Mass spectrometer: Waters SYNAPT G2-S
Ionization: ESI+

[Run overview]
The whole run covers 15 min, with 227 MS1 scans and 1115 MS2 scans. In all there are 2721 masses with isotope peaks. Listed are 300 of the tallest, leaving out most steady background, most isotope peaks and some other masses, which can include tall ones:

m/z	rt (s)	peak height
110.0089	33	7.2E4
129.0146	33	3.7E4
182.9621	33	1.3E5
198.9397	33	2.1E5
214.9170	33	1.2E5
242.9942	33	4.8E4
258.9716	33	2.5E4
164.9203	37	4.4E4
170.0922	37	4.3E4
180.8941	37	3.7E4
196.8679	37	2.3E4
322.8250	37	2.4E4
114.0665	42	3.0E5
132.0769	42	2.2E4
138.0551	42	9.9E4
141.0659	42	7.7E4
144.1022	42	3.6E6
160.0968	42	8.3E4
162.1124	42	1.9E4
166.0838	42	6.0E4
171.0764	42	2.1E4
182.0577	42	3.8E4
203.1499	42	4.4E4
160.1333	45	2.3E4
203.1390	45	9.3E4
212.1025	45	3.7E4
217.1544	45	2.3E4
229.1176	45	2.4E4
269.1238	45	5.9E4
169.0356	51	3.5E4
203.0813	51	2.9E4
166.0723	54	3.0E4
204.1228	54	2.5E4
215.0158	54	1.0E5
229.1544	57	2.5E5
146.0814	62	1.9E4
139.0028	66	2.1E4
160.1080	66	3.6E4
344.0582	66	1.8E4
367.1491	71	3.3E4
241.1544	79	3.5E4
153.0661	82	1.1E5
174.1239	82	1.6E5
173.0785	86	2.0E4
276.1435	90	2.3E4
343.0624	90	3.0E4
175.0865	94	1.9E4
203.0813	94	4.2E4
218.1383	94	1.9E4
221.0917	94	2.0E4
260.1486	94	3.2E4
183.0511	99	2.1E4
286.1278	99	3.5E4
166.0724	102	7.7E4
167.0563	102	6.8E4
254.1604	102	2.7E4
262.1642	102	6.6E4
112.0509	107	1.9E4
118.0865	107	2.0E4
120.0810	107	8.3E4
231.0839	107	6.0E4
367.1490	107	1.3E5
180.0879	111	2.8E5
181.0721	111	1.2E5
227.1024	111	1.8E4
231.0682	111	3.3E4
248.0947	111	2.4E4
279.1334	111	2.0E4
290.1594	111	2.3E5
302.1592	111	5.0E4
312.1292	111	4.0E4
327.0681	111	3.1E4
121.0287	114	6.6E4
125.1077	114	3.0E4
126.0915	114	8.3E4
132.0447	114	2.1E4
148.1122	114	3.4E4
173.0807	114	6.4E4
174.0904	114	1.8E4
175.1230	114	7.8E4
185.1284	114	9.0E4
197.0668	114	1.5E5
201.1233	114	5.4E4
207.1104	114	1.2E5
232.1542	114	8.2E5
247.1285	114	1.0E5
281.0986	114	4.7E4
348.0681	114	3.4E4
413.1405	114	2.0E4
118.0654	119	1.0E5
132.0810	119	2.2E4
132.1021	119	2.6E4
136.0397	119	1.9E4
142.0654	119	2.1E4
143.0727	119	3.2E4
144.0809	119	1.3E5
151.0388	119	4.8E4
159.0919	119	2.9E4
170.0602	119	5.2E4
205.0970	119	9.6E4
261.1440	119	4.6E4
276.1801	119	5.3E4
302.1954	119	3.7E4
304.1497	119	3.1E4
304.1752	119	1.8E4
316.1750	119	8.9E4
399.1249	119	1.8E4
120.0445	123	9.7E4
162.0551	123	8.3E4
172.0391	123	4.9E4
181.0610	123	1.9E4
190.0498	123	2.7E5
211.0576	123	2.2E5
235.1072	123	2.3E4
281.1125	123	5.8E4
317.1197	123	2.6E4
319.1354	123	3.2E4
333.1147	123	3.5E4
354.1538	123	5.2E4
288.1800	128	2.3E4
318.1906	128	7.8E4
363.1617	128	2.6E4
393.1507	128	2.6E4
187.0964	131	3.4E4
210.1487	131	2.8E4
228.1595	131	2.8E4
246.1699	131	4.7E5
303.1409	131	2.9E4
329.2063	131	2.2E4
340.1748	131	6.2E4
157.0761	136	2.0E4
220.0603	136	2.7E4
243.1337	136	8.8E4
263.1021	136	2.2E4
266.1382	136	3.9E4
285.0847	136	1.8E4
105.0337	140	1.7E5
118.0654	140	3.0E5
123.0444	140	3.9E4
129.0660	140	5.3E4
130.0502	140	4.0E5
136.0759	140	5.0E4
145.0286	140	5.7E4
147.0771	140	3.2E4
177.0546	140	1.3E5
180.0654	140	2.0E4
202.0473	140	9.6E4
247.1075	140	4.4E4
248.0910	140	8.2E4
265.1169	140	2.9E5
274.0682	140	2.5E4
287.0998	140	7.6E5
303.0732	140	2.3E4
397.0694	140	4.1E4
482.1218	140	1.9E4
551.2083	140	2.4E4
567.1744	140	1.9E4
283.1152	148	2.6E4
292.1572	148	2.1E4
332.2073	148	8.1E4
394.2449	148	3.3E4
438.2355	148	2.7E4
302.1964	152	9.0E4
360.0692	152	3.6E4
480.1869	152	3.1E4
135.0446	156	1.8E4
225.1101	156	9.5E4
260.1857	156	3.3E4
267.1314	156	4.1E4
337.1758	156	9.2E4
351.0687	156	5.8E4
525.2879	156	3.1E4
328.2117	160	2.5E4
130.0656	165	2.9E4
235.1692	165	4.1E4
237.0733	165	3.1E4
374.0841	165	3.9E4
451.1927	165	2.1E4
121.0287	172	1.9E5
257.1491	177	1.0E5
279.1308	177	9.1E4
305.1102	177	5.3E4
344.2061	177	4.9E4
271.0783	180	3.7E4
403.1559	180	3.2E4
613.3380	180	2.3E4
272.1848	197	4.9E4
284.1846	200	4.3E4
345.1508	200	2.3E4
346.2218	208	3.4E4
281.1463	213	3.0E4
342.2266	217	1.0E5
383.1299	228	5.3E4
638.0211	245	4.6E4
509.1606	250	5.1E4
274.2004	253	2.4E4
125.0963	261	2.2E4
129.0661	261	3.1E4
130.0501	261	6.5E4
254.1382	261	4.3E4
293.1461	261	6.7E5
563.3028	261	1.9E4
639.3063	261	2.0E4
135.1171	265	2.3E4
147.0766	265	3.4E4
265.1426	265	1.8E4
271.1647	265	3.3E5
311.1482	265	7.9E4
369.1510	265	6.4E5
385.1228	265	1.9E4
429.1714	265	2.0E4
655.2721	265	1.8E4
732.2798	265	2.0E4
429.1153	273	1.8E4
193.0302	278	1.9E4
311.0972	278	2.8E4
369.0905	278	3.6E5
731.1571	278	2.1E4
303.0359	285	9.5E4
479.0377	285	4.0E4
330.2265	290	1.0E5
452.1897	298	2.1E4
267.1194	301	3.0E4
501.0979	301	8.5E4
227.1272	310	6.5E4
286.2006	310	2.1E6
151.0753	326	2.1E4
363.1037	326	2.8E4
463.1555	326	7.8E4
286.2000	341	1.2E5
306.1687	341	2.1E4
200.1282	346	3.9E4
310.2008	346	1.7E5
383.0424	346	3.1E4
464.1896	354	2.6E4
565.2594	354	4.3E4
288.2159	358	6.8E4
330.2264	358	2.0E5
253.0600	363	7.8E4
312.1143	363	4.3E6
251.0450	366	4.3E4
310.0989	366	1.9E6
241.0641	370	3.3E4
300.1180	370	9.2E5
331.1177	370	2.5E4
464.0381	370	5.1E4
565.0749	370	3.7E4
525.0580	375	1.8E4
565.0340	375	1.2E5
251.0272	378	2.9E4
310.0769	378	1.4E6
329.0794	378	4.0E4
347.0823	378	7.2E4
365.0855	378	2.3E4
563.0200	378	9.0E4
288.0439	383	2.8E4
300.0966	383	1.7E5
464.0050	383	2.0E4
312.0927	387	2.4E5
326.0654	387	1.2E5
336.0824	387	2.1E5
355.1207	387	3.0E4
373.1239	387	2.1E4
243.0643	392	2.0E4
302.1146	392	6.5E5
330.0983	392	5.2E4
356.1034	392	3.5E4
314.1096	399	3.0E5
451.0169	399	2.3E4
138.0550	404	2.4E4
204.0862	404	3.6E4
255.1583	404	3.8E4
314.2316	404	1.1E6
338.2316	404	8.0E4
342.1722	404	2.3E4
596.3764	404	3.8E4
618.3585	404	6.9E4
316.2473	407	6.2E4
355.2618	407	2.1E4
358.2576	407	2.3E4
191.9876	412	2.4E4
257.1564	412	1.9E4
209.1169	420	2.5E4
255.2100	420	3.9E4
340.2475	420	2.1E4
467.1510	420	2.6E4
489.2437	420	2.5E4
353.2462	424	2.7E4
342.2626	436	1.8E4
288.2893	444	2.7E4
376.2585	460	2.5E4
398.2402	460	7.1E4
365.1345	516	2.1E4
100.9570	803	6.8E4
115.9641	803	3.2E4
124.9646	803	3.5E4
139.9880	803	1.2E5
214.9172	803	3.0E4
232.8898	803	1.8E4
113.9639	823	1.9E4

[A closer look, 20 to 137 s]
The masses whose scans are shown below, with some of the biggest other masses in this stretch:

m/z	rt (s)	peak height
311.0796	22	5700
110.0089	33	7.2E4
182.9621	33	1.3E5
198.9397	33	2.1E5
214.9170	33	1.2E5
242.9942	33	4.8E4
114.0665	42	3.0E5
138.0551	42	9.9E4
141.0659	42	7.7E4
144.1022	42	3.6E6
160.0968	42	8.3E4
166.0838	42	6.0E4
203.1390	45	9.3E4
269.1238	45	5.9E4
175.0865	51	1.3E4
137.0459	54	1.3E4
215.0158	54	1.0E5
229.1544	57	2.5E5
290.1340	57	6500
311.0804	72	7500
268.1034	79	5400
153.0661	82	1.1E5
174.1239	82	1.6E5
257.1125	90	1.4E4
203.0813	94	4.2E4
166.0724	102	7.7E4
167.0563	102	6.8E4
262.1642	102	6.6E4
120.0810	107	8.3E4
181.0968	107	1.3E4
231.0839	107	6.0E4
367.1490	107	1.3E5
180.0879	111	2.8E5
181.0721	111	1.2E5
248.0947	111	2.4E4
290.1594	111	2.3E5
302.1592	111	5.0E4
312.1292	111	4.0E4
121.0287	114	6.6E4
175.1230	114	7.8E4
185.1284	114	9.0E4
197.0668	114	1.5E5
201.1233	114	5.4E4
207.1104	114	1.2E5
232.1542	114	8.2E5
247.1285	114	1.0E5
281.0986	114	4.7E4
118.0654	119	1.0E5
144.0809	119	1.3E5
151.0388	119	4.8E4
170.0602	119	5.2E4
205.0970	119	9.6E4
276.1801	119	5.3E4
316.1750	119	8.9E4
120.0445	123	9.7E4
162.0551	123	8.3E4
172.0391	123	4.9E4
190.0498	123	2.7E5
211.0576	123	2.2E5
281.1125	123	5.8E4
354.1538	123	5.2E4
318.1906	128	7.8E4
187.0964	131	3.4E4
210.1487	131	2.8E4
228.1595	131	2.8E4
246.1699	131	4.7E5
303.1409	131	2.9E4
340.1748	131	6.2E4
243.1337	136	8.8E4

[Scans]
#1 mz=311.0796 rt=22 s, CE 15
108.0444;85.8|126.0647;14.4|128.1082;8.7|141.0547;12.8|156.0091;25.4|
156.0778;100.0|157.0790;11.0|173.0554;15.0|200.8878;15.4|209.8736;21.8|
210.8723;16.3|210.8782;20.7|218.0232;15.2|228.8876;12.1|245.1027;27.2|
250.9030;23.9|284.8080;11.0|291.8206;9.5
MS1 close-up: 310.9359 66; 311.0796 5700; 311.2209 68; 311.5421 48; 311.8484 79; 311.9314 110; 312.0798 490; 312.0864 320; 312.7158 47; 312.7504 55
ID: [M+H]+ of C12H14N4O4S; best candidate, uncertain: Sulfadimethoxine, COc1cc(NS(=O)(=O)c2ccc(N)cc2)nc(OC)n1. Estimated probability 0.60.
Candidates for C12H14N4O4S [M+H]+, with the chance of each: Sulfadimethoxine, COc1cc(NS(=O)(=O)c2ccc(N)cc2)nc(OC)n1 (0.60); Sulfadoxine, COc1ncnc(NS(=O)(=O)c2ccc(N)cc2)c1OC (0.13); sulphamoprine, COc1cc(OC)nc(NS(=O)(=O)c2ccc(N)cc2)n1 (0.08); not listed (0.19)

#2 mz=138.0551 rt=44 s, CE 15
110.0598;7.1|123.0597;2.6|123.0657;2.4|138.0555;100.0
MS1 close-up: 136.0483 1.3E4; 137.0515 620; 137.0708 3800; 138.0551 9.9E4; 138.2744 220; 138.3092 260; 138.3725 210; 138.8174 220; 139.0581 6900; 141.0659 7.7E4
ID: The ion is C7H8NO2+. Estimated probability 0.98.

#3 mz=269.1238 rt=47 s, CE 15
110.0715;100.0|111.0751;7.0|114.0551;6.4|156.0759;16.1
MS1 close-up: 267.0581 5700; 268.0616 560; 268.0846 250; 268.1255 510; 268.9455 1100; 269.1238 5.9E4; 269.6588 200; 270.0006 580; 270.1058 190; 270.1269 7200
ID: Peaks explained: 156.0759 C6H10N3O2+, 114.0551 C5H8NO2+, 110.0715 C5H8N3+. C11H16N4O4, [M+H]+: N-Acetyl-L-carnosine or an isomer (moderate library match). CC(=O)NCCC(=O)NC(Cc1cnc[nH]1)C(=O)O

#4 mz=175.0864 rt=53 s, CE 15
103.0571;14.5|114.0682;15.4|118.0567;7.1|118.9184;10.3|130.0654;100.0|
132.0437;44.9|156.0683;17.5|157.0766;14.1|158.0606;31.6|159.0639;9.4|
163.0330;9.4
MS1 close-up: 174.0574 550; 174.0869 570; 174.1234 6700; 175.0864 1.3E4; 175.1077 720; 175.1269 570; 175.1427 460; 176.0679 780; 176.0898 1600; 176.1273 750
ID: Likely formula C10H10N2O ([M+H]+, ion C10H11N2O+). Estimated probability 0.87.

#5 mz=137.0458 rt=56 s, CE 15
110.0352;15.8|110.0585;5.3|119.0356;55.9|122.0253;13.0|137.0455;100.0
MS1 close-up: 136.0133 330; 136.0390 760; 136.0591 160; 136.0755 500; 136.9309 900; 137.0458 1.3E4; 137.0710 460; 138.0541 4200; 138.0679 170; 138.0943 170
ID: Likely formula C5H4N4O ([M+H]+, ion C5H5N4O+). Estimated probability 0.91.
Candidates for C5H4N4O [M+H]+, with the chance of each: Hypoxanthine, Oc1ncnc2nc[nH]c12 (0.37); Allopurinol, Oc1ncnc2n[nH]cc12 (0.06); not listed (0.57)

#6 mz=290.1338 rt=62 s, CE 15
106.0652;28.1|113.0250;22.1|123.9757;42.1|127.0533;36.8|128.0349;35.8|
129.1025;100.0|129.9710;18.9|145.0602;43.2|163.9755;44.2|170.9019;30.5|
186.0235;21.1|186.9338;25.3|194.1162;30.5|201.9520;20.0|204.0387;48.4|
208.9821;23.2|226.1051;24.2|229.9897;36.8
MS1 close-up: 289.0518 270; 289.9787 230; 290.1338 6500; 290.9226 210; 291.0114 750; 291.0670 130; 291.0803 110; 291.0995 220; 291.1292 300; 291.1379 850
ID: By mass alone: 145.0602 C5H9N2O3+, 106.0652 C7H8N+.

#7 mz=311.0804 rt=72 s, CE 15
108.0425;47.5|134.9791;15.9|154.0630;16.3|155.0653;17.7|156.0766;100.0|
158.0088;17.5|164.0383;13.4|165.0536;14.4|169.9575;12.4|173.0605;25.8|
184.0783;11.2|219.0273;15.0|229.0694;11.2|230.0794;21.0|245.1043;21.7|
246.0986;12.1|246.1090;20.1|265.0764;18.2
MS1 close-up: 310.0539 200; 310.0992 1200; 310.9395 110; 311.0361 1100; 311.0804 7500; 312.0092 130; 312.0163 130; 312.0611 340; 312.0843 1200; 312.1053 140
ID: Losses from the precursor: CH2O2 to 265.0764. Assigned ions: 265.0764 C11H13N4O2S+, 245.1043 C12H13N4O2+, 156.0766 C6H10N3O2+, 155.0653 C7H11N2S+. [M+H]+ of C12H14N4O4S; best candidate, uncertain: Sulfadimethoxine, COc1cc(NS(=O)(=O)c2ccc(N)cc2)nc(OC)n1. Estimated probability 0.61. Likely class: Benzene and substituted derivatives.
Candidates for C12H14N4O4S [M+H]+, with the chance of each: Sulfadimethoxine, COc1cc(NS(=O)(=O)c2ccc(N)cc2)nc(OC)n1 (0.61); Sulfadoxine, COc1ncnc(NS(=O)(=O)c2ccc(N)cc2)c1OC (0.13); sulphamoprine, COc1cc(OC)nc(NS(=O)(=O)c2ccc(N)cc2)n1 (0.07); not listed (0.19)

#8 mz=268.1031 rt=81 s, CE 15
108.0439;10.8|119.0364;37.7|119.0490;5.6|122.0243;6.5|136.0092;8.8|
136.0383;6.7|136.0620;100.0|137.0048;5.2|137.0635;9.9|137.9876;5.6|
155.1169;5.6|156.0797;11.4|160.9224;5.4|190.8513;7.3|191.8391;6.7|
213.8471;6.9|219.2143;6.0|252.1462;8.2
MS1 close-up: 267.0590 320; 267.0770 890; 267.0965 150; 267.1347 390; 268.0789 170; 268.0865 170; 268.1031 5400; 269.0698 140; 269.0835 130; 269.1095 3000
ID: Losses from the precursor: C5H8O4 to 136.0620. Likely formula C10H13N5O4 ([M+H]+, ion C10H14N5O4+). Estimated probability 0.73.

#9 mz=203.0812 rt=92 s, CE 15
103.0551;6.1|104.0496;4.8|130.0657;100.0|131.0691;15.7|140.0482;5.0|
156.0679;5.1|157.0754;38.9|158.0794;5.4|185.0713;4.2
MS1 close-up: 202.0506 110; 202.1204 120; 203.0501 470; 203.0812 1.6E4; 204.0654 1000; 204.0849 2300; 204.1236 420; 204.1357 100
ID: Likely formula C11H10N2O2 ([M+H]+, ion C11H11N2O2+). Estimated probability 0.89.
Candidates for C11H10N2O2 [M+H]+, with the chance of each: Imino-tryptophan, N=C(Cc1c[nH]c2ccccc12)C(=O)O (0.09); 2-(1H-1,4-benzodiazepin-3-yl)acetic acid, O=C(O)CC1=CNc2ccccc2C=N1 (0.03); not listed (0.88)

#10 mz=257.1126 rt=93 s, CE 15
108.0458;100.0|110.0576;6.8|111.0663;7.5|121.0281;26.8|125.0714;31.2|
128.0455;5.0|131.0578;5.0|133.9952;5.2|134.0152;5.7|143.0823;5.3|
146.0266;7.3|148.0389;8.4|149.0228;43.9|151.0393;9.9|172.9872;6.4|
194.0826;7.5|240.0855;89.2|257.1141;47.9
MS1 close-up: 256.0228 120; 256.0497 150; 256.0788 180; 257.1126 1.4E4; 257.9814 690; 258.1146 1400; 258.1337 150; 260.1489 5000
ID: Peaks explained: 240.0855 C11H14NO5+, 151.0393 C8H7O3+, 149.0228 C8H5O3+, 125.0714 C6H9N2O+, 121.0281 C7H5O2+, 108.0458 C6H6NO+. Best ion formula, uncertain: C11H17N2O5+. Estimated probability 0.58.
Candidates for C11H16N2O5 [M+H]+, with the chance of each: 1-(beta-Ribofuranosyl)-1,4-dihydronicotinamide, NC(=O)C1=CN(C2OC(CO)C(O)C2O)C=CC1 (0.44); not listed (0.56)

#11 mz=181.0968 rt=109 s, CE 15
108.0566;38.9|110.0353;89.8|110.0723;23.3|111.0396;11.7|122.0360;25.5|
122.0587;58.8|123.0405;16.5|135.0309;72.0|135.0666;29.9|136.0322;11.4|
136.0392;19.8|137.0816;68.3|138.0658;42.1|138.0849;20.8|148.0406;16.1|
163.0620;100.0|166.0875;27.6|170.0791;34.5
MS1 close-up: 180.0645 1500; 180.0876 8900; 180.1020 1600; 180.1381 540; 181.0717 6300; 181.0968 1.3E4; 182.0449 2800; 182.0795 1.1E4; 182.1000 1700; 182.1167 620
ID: Losses from the precursor: C2H7N to 136.0392. Best ion formula, uncertain: C9H13N2O2+. Estimated probability 0.79.

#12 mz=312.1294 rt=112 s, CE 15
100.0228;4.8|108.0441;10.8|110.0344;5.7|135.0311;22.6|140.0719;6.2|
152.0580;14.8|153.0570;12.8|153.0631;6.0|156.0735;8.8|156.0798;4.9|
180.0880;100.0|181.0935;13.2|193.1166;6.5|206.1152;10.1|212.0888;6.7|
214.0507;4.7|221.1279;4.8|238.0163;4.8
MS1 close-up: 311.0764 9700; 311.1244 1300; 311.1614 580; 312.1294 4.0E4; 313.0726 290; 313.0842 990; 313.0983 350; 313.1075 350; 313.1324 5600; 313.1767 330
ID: Likely formula C12H17N5O5 ([M+H]+, ion C12H18N5O5+). Estimated probability 1.00. Likely class: Purine nucleosides.
Candidates for C12H17N5O5 [M+H]+, with the chance of each: N2,N2-Dimethylguanosine, CN(C)c1nc2c(ncn2C2OC(CO)C(O)C2O)c(=O)[nH]1 (0.16); CCNc1nc2c(ncn2C2OC(CO)C(O)C2O)c(=O)[nH]1 (0.06); CCNc1nc2c(=O)[nH]cnc2n1C1OC(CO)C(O)C1O (0.04); not listed (0.74)

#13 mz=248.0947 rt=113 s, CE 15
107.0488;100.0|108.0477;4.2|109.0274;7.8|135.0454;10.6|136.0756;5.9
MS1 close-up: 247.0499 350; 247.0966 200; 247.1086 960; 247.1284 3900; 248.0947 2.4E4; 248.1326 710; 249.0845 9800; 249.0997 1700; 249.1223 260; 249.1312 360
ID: Ranked ion formulas (unconfirmed): C10H18NO4S+, score 0.53. Top candidate: [M+H]+ of C10H17NO4S.

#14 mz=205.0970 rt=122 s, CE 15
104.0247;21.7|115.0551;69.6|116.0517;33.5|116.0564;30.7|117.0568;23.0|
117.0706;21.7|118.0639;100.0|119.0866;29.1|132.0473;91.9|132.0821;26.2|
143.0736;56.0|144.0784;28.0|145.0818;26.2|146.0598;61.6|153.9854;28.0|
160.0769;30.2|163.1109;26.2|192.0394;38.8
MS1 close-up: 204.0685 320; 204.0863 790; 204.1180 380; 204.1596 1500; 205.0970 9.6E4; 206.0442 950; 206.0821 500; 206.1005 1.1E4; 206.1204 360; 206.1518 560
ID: Losses from the precursor: CH3NO to 160.0769. Fragments: 118.0639 C8H8N+, 115.0551 C9H7+. [M+H]+ of C11H12N2O2; best candidate, uncertain: Tryptophan, NC(Cc1c[nH]c2ccccc12)C(=O)O. Much of the strong signal is not assigned to this ion.

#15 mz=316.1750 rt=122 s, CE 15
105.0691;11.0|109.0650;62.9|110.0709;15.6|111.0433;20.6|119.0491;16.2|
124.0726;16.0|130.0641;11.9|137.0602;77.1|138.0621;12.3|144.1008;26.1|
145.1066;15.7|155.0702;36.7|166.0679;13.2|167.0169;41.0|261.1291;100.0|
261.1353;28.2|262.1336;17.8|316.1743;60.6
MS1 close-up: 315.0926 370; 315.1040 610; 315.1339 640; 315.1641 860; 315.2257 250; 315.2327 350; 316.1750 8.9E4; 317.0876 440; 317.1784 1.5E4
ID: The ion is C15H26NO6+. A better scan would help confirm this. Estimated probability 0.95.

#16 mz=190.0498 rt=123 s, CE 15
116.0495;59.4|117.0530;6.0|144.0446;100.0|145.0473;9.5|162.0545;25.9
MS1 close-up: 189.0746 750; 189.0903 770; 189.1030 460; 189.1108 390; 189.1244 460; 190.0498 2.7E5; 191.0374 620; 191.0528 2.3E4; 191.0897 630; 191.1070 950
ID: Losses from the precursor: CO to 162.0545, CH2O2 to 144.0446, C2H2O3 to 116.0495. Assigned ions: 162.0545 C9H8NO2+, 144.0446 C9H6NO+, 116.0495 C8H6N+. [M+H]+ of C10H7NO3, probably Kynurenic acid, O=C(O)c1cc(=O)c2ccccc2[nH]1. Estimated probability 0.89. Likely class: Quinolines and derivatives.
Candidates for C10H7NO3 [M+H]+, with the chance of each: Kynurenic acid, O=C(O)c1cc(=O)c2ccccc2[nH]1 (0.89); not listed (0.11)

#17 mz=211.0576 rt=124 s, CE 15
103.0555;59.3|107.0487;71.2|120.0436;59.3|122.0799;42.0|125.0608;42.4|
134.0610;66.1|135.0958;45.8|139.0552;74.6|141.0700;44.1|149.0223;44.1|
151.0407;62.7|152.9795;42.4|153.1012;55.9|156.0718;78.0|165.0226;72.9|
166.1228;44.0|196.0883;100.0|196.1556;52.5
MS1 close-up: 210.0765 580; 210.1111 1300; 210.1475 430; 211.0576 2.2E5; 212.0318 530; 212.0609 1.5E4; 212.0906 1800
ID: By mass alone: 125.0608 C7H9O2+, 122.0799 C4H12NO3+.

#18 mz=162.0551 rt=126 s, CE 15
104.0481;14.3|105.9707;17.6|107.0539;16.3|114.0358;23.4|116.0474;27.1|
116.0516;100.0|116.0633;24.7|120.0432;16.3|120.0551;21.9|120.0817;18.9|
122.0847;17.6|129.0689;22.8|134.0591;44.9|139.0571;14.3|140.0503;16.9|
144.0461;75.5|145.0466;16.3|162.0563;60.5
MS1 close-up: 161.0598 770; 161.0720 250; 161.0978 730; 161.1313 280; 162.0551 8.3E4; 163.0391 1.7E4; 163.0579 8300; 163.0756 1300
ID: Elutes with scan 16, whose fragments include this mass, so it may be a piece formed before the scan. Without that clue: Fragments: 134.0591 C8H8NO+, 120.0432 C7H6NO+. Best ion formula, uncertain: C9H8NO2+. Possibly formed in the source.

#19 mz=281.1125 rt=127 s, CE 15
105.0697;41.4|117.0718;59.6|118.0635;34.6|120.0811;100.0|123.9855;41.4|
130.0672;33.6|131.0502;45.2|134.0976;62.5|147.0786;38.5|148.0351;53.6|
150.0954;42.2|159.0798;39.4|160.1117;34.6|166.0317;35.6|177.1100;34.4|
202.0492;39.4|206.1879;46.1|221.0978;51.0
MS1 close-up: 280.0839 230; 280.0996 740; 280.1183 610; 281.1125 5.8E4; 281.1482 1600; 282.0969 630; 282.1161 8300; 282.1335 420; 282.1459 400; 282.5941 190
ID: Best ion formula, uncertain: C13H17N2O5+. A better scan would help confirm this. Much of the strong signal is not assigned to this ion.

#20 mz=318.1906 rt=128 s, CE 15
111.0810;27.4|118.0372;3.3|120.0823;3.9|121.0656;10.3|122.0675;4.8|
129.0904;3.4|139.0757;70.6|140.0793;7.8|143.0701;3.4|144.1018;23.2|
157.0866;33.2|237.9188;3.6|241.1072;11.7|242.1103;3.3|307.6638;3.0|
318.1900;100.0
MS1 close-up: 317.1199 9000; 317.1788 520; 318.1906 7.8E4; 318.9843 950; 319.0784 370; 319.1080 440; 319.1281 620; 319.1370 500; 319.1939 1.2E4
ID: Assigned product ions: 157.0866 C8H13O3+, 139.0757 C8H11O2+. Likely the lipid CAR 8:1;O2 (C15H27NO6, [M+H]+). Estimated probability 0.76.

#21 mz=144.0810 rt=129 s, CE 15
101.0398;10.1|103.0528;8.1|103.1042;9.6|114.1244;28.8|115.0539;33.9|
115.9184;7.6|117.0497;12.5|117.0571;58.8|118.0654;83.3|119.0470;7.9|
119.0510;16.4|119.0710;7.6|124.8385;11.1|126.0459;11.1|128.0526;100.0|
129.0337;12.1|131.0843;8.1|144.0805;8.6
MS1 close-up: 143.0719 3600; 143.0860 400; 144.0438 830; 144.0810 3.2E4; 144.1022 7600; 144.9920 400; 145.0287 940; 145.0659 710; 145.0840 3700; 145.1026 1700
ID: The ion is C10H10N+. A better scan would help confirm this. Estimated probability 0.93.

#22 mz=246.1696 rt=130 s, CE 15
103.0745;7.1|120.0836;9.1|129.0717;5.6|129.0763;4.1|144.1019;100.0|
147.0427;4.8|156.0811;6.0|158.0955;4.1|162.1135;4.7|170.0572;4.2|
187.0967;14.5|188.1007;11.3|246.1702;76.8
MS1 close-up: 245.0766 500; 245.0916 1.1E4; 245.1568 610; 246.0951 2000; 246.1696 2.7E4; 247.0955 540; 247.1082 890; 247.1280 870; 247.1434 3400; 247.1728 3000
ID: Losses from the precursor: C3H9N to 187.0967. Best ion formula, uncertain: C12H24NO4+. Estimated probability 0.66.

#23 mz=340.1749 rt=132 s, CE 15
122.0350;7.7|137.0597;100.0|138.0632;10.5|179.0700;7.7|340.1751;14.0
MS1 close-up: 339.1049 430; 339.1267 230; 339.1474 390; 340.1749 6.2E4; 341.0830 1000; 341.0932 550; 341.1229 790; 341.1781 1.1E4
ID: Elutes with scan 20, and together they fit one molecule, C15H27NO6, as [M+H]+ there and [M+Na]+ here. Without that clue: The ion is C17H26NO6+. Estimated probability 0.98.

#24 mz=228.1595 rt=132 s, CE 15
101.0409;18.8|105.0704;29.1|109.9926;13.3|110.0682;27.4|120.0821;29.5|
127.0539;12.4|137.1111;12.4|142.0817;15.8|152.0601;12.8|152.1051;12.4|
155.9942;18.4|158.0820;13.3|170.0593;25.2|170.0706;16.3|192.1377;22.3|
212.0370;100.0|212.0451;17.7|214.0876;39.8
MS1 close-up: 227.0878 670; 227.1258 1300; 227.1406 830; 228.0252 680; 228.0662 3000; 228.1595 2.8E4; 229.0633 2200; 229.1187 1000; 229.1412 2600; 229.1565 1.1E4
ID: Losses from the precursor: 2 H2O to 192.1377.

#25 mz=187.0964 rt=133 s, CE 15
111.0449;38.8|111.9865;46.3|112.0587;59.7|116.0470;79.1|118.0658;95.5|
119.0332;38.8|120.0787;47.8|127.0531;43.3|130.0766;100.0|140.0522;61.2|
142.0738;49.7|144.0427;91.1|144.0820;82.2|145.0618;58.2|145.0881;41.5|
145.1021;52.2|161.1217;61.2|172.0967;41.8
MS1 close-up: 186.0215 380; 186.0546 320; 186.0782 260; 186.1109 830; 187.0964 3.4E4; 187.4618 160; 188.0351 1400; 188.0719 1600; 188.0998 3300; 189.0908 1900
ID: Appears at about the same time as scan 22, whose fragments include this mass, so it may be a piece broken off in the ion source. Going by this scan only: Losses from the precursor: C5H8 to 119.0332. By mass alone: 118.0658 C8H8N+.

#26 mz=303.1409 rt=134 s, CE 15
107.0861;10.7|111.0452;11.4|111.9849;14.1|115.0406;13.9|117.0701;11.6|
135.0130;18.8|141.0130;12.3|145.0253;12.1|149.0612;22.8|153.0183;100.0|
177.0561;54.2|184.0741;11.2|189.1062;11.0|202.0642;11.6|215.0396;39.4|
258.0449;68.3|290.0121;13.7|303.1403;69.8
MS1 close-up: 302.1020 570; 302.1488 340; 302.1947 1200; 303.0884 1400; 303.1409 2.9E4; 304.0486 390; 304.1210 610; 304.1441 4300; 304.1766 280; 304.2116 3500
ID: By mass alone: 117.0701 C9H9+, 111.0452 C6H7O2+, 107.0861 C8H11+.

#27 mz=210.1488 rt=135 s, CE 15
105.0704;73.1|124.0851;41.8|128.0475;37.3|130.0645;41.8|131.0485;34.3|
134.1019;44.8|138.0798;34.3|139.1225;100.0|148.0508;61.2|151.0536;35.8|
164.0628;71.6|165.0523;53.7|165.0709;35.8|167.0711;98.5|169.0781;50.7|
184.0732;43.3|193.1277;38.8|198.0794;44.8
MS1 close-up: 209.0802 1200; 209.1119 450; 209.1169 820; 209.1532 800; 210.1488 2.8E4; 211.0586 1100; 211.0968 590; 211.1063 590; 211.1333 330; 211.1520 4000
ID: By mass alone: 105.0704 C8H9+.

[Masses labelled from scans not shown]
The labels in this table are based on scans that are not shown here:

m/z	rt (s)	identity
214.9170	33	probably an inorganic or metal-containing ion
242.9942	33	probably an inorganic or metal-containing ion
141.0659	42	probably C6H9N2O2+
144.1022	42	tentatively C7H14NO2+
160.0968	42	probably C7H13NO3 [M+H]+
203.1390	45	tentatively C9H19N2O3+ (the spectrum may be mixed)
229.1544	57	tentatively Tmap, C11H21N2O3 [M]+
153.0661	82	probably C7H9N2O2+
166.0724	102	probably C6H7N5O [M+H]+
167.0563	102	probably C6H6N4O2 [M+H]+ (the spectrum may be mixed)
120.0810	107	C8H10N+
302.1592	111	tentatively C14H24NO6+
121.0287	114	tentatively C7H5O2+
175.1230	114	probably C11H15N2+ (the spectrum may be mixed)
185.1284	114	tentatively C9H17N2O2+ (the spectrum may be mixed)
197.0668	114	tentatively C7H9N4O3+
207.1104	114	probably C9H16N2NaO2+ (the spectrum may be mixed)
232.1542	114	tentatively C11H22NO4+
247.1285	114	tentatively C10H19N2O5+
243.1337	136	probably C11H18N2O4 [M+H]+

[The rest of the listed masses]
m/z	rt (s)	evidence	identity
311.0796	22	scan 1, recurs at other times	tentatively Sulfadimethoxine, C12H14N4O4S [M+H]+, often an added standard (perhaps background, or a peak's tail)
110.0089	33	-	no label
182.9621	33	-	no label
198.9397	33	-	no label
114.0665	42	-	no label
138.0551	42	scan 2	C7H8NO2+
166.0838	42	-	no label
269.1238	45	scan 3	tentatively N-Acetyl-L-carnosine or an isomer, C11H16N4O4 [M+H]+
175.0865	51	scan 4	probably C10H10N2O [M+H]+
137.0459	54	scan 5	probably C5H4N4O [M+H]+
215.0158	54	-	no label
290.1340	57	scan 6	no label
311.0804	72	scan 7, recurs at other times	tentatively Sulfadimethoxine, C12H14N4O4S [M+H]+, often an added standard (perhaps background, or a peak's tail)
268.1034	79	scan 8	probably C10H13N5O4 [M+H]+
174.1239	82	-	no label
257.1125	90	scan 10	tentatively C11H17N2O5+
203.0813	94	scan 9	probably C11H10N2O2 [M+H]+
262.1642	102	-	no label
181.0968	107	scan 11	tentatively C9H13N2O2+
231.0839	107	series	likely an ethoxylated polymer, one of a series 44.026 Da apart in neutral mass
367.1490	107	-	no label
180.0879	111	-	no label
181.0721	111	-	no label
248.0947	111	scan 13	no label
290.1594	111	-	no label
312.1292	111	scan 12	probably C12H17N5O5 [M+H]+
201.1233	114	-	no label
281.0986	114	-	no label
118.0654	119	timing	probably an in-source fragment of the molecule that gives 205.0970 (tentatively Tryptophan)
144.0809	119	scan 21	probably C10H10N+
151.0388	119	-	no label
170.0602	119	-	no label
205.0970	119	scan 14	tentatively Tryptophan, C11H12N2O2 [M+H]+ (the spectrum may be mixed)
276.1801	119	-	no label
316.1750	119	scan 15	probably C15H26NO6+
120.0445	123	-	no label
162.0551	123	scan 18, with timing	C9H8NO2+, probably an in-source fragment of the molecule that gives 190.0498 (likely Kynurenic acid)
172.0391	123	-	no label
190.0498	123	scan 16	likely Kynurenic acid, C10H7NO3 [M+H]+
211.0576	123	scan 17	no label
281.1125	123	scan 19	tentatively C13H17N2O5+ (the spectrum may be mixed)
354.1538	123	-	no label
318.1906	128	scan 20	likely CAR 8:1;O2, C15H27NO6 [M+H]+
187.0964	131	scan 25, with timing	probably an in-source fragment of the molecule that gives 246.1699 (tentatively C12H24NO4+)
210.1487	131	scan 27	no label
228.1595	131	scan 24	no label
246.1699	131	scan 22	tentatively C12H24NO4+
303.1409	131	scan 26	no label
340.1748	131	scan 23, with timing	C17H26NO6+, though it may just be [M+Na]+ of the molecule that gives 318.1906 (likely CAR 8:1;O2)

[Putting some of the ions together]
- At 119 s, 2 masses probably come from one molecule, tentatively Tryptophan (C11H12N2O2): 205.0970 [M+H]+ and 118.0654 fragment.
- At 123 s, 2 masses probably come from one molecule, likely Kynurenic acid (C10H7NO3): 190.0498 [M+H]+ and 162.0551 fragment.